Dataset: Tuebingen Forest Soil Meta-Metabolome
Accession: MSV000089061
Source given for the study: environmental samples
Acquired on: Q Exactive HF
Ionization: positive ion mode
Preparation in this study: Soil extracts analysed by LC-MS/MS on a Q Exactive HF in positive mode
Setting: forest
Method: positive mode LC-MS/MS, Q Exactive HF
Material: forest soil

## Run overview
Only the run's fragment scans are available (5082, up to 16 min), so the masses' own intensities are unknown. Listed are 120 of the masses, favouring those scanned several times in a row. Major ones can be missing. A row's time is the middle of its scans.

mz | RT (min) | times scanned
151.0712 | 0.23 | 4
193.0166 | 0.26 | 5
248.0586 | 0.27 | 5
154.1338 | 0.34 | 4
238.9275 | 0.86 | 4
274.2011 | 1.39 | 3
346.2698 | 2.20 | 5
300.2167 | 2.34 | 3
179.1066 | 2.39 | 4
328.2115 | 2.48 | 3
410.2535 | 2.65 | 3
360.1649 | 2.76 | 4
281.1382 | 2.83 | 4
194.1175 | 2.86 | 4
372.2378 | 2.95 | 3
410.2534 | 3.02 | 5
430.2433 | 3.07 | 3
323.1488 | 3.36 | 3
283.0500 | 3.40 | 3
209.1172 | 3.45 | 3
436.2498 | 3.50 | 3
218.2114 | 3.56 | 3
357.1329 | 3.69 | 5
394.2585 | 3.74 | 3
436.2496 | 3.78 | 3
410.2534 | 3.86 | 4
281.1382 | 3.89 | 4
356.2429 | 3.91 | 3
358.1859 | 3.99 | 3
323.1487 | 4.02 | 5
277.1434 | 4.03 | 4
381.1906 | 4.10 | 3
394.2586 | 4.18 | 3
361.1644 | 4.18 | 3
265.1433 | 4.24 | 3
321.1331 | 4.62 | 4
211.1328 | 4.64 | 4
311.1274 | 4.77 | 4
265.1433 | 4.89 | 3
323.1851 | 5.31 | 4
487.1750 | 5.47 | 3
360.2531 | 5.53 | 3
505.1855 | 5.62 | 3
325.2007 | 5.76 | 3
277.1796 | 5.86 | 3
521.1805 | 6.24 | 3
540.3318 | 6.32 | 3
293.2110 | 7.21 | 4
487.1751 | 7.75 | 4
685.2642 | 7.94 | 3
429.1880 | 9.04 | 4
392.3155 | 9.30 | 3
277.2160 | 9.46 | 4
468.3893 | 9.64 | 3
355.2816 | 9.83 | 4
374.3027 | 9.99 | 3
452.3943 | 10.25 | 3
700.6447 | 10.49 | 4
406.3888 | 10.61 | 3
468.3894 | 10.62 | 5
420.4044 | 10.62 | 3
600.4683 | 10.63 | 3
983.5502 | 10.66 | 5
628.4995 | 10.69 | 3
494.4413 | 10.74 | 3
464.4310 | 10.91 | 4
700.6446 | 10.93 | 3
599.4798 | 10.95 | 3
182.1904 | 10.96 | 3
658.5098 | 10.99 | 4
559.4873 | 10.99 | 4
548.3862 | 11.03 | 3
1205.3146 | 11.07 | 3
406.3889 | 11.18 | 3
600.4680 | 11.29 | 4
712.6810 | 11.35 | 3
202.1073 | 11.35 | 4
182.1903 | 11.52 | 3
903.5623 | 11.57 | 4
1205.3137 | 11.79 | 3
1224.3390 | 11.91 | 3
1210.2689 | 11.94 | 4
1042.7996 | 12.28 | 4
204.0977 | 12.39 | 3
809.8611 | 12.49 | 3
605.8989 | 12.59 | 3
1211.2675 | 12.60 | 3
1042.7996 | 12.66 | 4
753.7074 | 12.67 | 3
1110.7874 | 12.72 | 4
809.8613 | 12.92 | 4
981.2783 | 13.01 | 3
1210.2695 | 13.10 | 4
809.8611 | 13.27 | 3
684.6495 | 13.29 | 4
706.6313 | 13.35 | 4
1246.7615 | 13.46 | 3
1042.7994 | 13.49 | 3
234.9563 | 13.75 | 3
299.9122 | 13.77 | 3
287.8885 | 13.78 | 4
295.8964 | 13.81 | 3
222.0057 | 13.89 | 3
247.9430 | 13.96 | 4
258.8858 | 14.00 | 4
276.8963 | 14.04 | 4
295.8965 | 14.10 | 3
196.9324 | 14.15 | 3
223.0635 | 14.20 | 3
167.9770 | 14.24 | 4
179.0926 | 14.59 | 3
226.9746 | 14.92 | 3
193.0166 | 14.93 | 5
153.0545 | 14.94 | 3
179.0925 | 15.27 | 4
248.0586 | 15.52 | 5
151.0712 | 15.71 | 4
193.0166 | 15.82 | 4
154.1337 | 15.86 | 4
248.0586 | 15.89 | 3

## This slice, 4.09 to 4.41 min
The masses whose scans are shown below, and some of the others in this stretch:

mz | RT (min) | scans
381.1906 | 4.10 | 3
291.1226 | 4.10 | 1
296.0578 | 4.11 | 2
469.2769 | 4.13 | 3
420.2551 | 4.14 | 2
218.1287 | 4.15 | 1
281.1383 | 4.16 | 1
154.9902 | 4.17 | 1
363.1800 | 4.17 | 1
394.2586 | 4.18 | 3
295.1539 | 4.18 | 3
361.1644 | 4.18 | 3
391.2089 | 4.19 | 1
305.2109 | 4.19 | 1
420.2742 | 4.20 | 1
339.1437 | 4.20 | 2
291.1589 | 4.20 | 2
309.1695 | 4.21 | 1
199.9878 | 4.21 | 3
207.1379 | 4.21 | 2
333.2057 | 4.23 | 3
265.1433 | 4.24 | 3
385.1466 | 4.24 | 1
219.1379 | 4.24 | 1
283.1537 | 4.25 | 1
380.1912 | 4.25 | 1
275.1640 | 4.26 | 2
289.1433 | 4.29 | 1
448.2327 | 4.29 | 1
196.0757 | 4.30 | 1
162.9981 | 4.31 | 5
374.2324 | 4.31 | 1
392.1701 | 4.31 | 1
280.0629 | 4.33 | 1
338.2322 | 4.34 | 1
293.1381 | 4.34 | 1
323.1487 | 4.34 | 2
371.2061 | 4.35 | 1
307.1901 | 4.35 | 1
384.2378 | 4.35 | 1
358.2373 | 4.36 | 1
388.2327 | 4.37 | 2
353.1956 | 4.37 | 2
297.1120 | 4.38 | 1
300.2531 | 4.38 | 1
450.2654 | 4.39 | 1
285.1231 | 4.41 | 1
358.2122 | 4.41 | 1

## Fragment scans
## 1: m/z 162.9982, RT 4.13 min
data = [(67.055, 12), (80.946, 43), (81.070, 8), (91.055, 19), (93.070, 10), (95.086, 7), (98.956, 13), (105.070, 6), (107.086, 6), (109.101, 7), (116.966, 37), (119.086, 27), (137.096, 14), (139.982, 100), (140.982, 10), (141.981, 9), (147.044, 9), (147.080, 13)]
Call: Reads as inorganic or metal-containing ion. A better scan would help confirm this. Confidence 0.78.

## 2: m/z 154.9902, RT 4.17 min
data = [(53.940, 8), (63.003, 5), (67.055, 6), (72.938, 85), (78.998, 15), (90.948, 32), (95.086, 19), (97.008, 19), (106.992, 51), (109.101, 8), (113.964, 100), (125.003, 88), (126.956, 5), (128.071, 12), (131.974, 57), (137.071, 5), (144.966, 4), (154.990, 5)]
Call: Likely iron adduct ion: FeC4H7N2O+. Confidence 0.90.

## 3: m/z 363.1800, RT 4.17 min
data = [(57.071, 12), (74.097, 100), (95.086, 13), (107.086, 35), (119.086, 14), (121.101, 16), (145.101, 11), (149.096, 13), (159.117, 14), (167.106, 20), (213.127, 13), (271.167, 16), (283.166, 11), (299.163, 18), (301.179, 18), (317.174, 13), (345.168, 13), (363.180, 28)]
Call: The ion is C20H27O6+. Confidence 1.00.
Annotated peaks: 57.071 C4H9+; 95.086 C7H11+; 107.086 C8H11+; 119.086 C9H11+; 167.106 C10H15O2+; 213.127 C15H17O+; 363.180 C20H27O6+ precursor

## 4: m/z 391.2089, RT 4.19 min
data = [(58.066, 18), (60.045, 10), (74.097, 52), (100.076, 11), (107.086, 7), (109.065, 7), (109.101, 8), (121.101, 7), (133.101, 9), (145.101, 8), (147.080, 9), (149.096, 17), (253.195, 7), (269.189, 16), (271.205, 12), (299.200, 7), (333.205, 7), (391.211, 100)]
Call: Ion formula probably C20H32NaO6+. Confidence 0.65.
Annotated peaks: 107.086 C8H11+; 109.065 C7H9O+; 109.101 C8H13+; 253.195 C19H25+; 269.189 C17H26NaO+; 271.205 C19H27O+; 299.200 C18H28NaO2+ loss of C2H4O4; 333.205 C18H30NaO4+ loss of C2H2O2; 391.211 C20H32NaO6+ precursor

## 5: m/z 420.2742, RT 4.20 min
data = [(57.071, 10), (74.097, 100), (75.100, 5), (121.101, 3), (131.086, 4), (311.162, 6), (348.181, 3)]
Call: Low-mass fragments fit 74.097 C4H12N+. Tentative formulas, best first: C24H38NO5+, score 0.75.

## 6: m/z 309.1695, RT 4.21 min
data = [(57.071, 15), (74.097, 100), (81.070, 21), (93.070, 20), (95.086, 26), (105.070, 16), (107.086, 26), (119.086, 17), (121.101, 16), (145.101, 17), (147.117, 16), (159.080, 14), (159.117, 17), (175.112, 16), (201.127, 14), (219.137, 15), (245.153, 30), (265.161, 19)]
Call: Likely formula C17H24O5 ([M+H]+, ion C17H25O5+). Confidence 0.80.
Annotated peaks: 57.071 C4H9+; 81.070 C6H9+; 93.070 C7H9+; 95.086 C7H11+; 105.070 C8H9+; 107.086 C8H11+; 119.086 C9H11+; 159.080 C11H11O+; 175.112 C12H15O+; 219.137 C14H19O2+ loss of C3H6O3

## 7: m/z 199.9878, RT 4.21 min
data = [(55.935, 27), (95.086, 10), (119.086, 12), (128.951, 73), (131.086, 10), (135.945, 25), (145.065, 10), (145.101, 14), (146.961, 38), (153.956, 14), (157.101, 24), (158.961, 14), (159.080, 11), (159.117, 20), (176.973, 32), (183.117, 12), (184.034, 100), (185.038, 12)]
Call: Reads as inorganic or metal-containing ion. A better scan would help confirm this. Confidence 0.78.

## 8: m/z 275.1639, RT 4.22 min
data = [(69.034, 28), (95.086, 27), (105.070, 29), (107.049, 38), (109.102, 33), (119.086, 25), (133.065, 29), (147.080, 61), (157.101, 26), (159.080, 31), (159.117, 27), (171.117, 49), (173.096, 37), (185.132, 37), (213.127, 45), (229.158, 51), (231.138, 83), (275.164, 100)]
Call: The ion is C17H23O3+. Confidence 1.00.
Chance of each structure for C17H22O3 [M+H]+: Podocarpic acid, CC1(C(=O)O)CCCC2(C)c3cc(O)ccc3CCC12: 0.33; C=C1CCCC2(C)Cc3occ(C)c3C(OC(C)=O)C12: 0.04; something else: 0.63
Annotated peaks: 69.034 C4H5O+; 95.086 C7H11+; 105.070 C8H9+; 107.049 C7H7O+; 109.102 C8H13+; 119.086 C9H11+; 133.065 C9H9O+; 157.101 C12H13+; 159.080 C11H11O+; 171.117 C13H15+; 173.096 C12H13O+; 185.132 C14H17+ loss of C3H6O3; 213.127 C15H17O+ loss of C2H6O2; 229.158 C16H21O+ loss of CH2O2; 231.138 C15H19O2+ loss of C2H4O; 275.164 C17H23O3+ precursor

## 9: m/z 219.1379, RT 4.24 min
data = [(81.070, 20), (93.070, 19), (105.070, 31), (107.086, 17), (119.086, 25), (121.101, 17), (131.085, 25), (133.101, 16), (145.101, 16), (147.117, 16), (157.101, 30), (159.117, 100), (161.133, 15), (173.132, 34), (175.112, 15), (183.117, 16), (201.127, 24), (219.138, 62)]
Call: The ion is C14H19O2+. Confidence 1.00.
Annotated peaks: 81.070 C6H9+; 93.070 C7H9+; 105.070 C8H9+; 107.086 C8H11+; 119.086 C9H11+; 157.101 C12H13+ loss of C2H6O2; 161.133 C12H17+ loss of C2H2O2; 173.132 C13H17+ loss of CH2O2; 175.112 C12H15O+ loss of C2H4O; 183.117 C14H15+ loss of 2 H2O; 201.127 C14H17O+ loss of H2O; 219.138 C14H19O2+ precursor

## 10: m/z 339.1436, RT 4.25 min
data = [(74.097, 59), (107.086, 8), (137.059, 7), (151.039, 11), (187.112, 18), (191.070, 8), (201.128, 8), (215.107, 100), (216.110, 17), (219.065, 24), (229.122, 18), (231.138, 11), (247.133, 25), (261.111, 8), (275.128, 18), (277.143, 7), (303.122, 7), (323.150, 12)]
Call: Likely formula C17H22O7 ([M+H]+, ion C17H23O7+). Confidence 0.92.
Annotated peaks: 107.086 C8H11+; 137.059 C8H9O2+; 151.039 C8H7O3+; 187.112 C13H15O+; 191.070 C11H11O3+; 201.128 C14H17O+; 215.107 C14H15O2+; 219.065 C12H11O4+; 229.122 C15H17O2+; 231.138 C15H19O2+; 247.133 C15H19O3+ loss of C2H4O4; 275.128 C16H19O4+ loss of CH2O2 + H2O; 277.143 C16H21O4+ loss of CH2O3; 303.122 C17H19O5+ loss of 2 H2O

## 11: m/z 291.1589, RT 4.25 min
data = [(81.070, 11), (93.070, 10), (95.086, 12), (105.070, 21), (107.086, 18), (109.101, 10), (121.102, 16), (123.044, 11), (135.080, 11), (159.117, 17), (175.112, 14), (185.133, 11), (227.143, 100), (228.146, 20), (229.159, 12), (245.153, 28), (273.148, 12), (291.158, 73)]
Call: Likely formula C17H22O4 ([M+H]+, ion C17H23O4+). Confidence 0.76.
Annotated peaks: 81.070 C6H9+; 93.070 C7H9+; 95.086 C7H11+; 105.070 C8H9+; 107.086 C8H11+; 109.101 C8H13+; 123.044 C7H7O2+; 135.080 C9H11O+; 175.112 C12H15O+; 185.133 C14H17+; 227.143 C16H19O+ loss of CH2O2 + H2O; 229.159 C16H21O+ loss of CH2O3; 245.153 C16H21O2+ loss of CH2O2; 273.148 C17H21O3+ loss of H2O; 291.158 C17H23O4+ precursor

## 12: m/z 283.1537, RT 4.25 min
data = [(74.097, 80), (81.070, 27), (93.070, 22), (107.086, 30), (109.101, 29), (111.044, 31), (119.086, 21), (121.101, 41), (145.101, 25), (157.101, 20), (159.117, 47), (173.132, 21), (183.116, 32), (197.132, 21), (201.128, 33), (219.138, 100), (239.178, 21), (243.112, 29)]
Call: Likely formula C15H22O5 ([M+H]+, ion C15H23O5+). Confidence 0.98.
Annotated peaks: 81.070 C6H9+; 93.070 C7H9+; 107.086 C8H11+; 109.101 C8H13+; 111.044 C6H7O2+; 119.086 C9H11+; 157.101 C12H13+; 173.132 C13H17+; 183.116 C14H15+; 201.128 C14H17O+; 219.138 C14H19O2+ loss of CH2O2 + H2O

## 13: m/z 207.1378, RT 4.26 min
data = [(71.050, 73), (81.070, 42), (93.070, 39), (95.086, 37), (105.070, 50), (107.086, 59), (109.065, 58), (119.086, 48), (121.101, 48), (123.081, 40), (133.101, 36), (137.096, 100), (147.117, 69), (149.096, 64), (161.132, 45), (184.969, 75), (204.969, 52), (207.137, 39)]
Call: The ion is C13H19O2+. Confidence 1.00.
Chance of each structure for C13H18O2 [M+H]+: CC1=CCC2(O1)C(C)=CC(=O)CC2(C)C: 0.19; 3,5,5-trimethyl-4-[(E)-3-oxobut-1-enyl]cyclohex-2-en-1-one, CC(=O)C=CC1C(C)=CC(=O)CC1(C)C: 0.12; 4-Oxo-b-ionone, CC(=O)C=CC1=C(C)C(=O)CCC1(C)C: 0.07; something else: 0.62
Annotated peaks: 71.050 C4H7O+; 81.070 C6H9+; 93.070 C7H9+; 95.086 C7H11+; 105.070 C8H9+; 107.086 C8H11+; 109.065 C7H9O+ loss of C6H10O; 119.086 C9H11+ loss of C4H8O2; 123.081 C8H11O+ loss of C5H8O; 137.096 C9H13O+ loss of C4H6O; 161.132 C12H17+ loss of CH2O2; 207.137 C13H19O2+ precursor

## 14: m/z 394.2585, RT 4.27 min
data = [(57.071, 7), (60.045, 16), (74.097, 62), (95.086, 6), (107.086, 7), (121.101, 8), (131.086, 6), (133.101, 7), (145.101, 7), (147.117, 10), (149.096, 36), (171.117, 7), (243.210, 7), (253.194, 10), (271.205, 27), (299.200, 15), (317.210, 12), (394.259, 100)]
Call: The ion is C22H36NO5+. Confidence 1.00. Likely class: Prenol lipids.
Annotated peaks: 57.071 C4H9+; 60.045 C2H6NO+; 74.097 C4H12N+; 95.086 C7H11+; 107.086 C8H11+; 171.117 C13H15+; 243.210 C18H27+; 271.205 C19H27O+; 299.200 C20H27O2+; 394.259 C22H36NO5+ precursor

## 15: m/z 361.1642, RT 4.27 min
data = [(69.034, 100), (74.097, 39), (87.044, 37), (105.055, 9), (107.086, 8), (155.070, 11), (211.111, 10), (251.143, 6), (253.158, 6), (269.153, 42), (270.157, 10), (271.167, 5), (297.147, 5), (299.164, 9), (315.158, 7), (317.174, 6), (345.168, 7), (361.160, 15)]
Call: Likely formula C20H24O6 ([M+H]+, ion C20H25O6+). Confidence 0.92.
Annotated peaks: 69.034 C4H5O+; 87.044 C4H7O2+; 105.055 C4H9O3+; 107.086 C8H11+; 155.070 C8H11O3+; 211.111 C15H15O+; 251.143 C18H19O+; 299.164 C19H23O3+ loss of CH2O3; 317.174 C19H25O4+ loss of CO2

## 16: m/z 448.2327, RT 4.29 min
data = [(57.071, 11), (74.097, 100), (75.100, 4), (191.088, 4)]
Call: Low-mass fragments fit 74.097 C4H12N+. Tentative formulas, best first: C24H34NO7+, score 0.62.

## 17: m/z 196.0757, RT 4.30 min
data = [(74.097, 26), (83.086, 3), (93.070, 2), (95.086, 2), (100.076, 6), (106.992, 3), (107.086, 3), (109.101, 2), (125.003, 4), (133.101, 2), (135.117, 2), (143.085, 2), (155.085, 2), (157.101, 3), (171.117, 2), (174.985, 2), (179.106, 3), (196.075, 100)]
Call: Low-mass fragments fit 100.076 C5H10NO+, 93.070 C7H9+, 83.086 C6H11+, 74.097 C4H12N+.

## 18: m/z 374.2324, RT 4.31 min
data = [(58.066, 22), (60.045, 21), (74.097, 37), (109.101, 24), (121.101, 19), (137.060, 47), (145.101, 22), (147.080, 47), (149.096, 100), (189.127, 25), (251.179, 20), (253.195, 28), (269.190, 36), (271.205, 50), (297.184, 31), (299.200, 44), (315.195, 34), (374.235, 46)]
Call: The ion is C22H32NO4+. Confidence 0.92.
Annotated peaks: 58.066 C3H8N+; 60.045 C2H6NO+; 74.097 C4H12N+; 109.101 C8H13+; 137.060 C8H9O2+; 189.127 C13H17O+; 251.179 C19H23+; 253.195 C19H25+; 269.190 C19H25O+; 271.205 C19H27O+; 297.184 C20H25O2+ loss of C2H7NO2; 315.195 C20H27O3+ loss of C2H5NO; 374.235 C22H32NO4+ precursor

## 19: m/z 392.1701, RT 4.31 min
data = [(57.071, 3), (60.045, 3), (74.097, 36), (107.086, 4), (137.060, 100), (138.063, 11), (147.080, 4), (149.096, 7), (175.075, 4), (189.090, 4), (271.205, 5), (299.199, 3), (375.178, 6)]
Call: The ion is C20H26NO7+. Confidence 1.00.
Annotated peaks: 137.060 C8H9O2+

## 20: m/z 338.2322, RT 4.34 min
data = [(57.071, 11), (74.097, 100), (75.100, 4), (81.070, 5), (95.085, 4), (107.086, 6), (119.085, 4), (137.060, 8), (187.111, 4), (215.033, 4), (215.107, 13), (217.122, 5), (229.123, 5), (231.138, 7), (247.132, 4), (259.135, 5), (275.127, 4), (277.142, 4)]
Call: Ion formula probably C19H32NO4+. This ion alone may not settle the call. Confidence 0.72.
Annotated peaks: 57.071 C4H9+; 74.097 C4H12N+; 81.070 C6H9+; 95.085 C7H11+; 107.086 C8H11+; 119.085 C9H11+; 137.060 C8H9O2+

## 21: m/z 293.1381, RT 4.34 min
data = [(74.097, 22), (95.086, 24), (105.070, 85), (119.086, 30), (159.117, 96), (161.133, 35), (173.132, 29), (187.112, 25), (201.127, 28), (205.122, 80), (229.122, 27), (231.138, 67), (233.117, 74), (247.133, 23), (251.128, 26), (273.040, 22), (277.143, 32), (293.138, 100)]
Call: Likely formula C16H20O5 ([M+H]+, ion C16H21O5+). Confidence 0.80.
Annotated peaks: 95.086 C7H11+; 105.070 C8H9+; 119.086 C9H11+; 161.133 C12H17+; 173.132 C13H17+; 187.112 C13H15O+; 201.127 C14H17O+ loss of C2H4O4; 205.122 C13H17O2+ loss of C3H4O3; 229.122 C15H17O2+ loss of CH2O2 + H2O; 231.138 C15H19O2+ loss of CH2O3; 233.117 C14H17O3+ loss of C2H4O2; 247.133 C15H19O3+ loss of CH2O2; 251.128 C14H19O4+ loss of C2H2O; 293.138 C16H21O5+ precursor

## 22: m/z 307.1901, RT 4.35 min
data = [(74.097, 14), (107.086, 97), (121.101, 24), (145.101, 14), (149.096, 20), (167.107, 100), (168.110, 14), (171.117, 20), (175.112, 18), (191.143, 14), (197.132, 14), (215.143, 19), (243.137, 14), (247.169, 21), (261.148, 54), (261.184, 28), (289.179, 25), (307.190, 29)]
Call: Ion formula probably C18H27O4+. Confidence 0.80.
Annotated peaks: 107.086 C8H11+; 167.107 C10H15O2+; 171.117 C13H15+; 175.112 C12H15O+; 191.143 C13H19O+; 197.132 C15H17+; 215.143 C15H19O+ loss of C3H8O3; 243.137 C16H19O2+; 247.169 C16H23O2+ loss of C2H4O2; 307.190 C18H27O4+ precursor

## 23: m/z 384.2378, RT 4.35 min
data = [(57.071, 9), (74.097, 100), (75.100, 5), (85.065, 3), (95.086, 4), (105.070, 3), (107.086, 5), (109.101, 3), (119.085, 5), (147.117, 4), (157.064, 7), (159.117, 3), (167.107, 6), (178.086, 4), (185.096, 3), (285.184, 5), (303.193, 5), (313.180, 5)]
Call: The ion is C20H34NO6+. Confidence 0.98.
Annotated peaks: 57.071 C4H9+; 107.086 C8H11+; 119.085 C9H11+; 157.064 C11H9O+; 167.107 C10H15O2+; 178.086 C10H12NO2+; 313.180 C20H25O3+

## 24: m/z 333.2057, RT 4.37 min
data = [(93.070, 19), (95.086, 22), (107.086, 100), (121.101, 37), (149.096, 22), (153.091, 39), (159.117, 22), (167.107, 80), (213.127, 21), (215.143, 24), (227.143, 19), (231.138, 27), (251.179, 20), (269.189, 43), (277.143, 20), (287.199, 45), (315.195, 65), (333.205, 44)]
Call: The ion is C20H29O4+. Confidence 1.00.
Annotated peaks: 93.070 C7H9+; 95.086 C7H11+; 107.086 C8H11+; 153.091 C9H13O2+; 167.107 C10H15O2+; 213.127 C15H17O+; 215.143 C15H19O+; 227.143 C16H19O+; 231.138 C15H19O2+; 251.179 C19H23+; 277.143 C16H21O4+ loss of C4H8; 315.195 C20H27O3+ loss of H2O; 333.205 C20H29O4+ precursor

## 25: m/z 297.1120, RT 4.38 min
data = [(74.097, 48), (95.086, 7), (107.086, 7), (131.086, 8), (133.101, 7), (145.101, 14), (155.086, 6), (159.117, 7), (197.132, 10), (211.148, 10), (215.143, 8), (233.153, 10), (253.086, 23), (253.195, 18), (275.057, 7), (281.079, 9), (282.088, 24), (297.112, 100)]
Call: Likely formula C18H16O4 ([M+H]+, ion C18H17O4+).

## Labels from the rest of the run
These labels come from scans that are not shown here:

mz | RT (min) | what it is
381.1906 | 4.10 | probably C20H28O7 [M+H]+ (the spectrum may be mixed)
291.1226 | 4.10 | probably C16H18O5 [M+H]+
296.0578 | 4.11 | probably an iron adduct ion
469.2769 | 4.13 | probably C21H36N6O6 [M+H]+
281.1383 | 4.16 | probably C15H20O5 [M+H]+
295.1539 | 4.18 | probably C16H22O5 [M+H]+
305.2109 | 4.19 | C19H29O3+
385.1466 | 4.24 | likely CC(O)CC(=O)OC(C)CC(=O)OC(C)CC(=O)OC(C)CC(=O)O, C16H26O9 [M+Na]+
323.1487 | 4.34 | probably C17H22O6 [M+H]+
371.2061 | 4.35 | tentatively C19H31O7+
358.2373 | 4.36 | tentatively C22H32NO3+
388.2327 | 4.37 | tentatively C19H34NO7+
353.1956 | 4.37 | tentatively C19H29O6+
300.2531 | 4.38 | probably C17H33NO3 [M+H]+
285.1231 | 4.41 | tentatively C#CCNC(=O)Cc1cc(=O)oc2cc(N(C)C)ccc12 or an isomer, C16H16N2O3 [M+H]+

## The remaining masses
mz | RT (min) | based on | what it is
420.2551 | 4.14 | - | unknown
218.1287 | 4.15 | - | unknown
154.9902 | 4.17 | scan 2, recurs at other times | probably an iron adduct ion (perhaps background, or a peak's tail)
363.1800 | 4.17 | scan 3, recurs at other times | C20H27O6+ (perhaps background, or a peak's tail)
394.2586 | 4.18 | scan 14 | C22H36NO5+
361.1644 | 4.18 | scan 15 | probably C20H24O6 [M+H]+
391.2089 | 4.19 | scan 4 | tentatively C20H32NaO6+
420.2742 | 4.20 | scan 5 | unknown
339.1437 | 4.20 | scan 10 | probably C17H22O7 [M+H]+
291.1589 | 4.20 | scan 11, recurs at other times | probably C17H22O4 [M+H]+ (perhaps background, or a peak's tail)
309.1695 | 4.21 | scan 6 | probably C17H24O5 [M+H]+
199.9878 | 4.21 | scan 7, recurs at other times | probably an inorganic or metal-containing ion (perhaps background, or a peak's tail)
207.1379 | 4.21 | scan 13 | C13H19O2+
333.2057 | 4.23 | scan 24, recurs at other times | C20H29O4+ (perhaps background, or a peak's tail)
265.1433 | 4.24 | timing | probably [M+H-H2O]+ of the molecule that gives 283.1537 (C15H22O5)
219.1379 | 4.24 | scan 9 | C14H19O2+
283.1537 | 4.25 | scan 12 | probably C15H22O5 [M+H]+
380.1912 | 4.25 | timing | probably [M+NH4]+ of the molecule that gives 385.1466 (C16H26O9)
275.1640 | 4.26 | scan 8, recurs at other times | C17H23O3+ (perhaps background, or a peak's tail)
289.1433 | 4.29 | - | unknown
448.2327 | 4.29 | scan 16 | unknown
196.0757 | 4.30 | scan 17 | unknown
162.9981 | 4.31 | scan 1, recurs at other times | probably an inorganic or metal-containing ion (perhaps background, or a peak's tail)
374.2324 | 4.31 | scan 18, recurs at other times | C22H32NO4+ (perhaps background, or a peak's tail)
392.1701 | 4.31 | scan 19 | C20H26NO7+
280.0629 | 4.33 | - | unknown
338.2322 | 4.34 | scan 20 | tentatively C19H32NO4+
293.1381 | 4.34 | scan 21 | probably C16H20O5 [M+H]+
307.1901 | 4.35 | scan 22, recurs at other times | tentatively C18H27O4+ (perhaps background, or a peak's tail)
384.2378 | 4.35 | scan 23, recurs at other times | C20H34NO6+ (perhaps background, or a peak's tail)
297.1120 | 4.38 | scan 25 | probably C18H16O4 [M+H]+
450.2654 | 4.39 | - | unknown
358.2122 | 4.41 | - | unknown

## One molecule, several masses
- At 4.24 min, 2 masses probably come from one molecule, likely CC(O)CC(=O)OC(C)CC(=O)OC(C)CC(=O)OC(C)CC(=O)O (C16H26O9): 385.1466 [M+Na]+ and 380.1912 [M+NH4]+.
- At 4.25 min, 2 masses probably come from one molecule, C15H22O5: 283.1537 [M+H]+ and 265.1433 [M+H-H2O]+.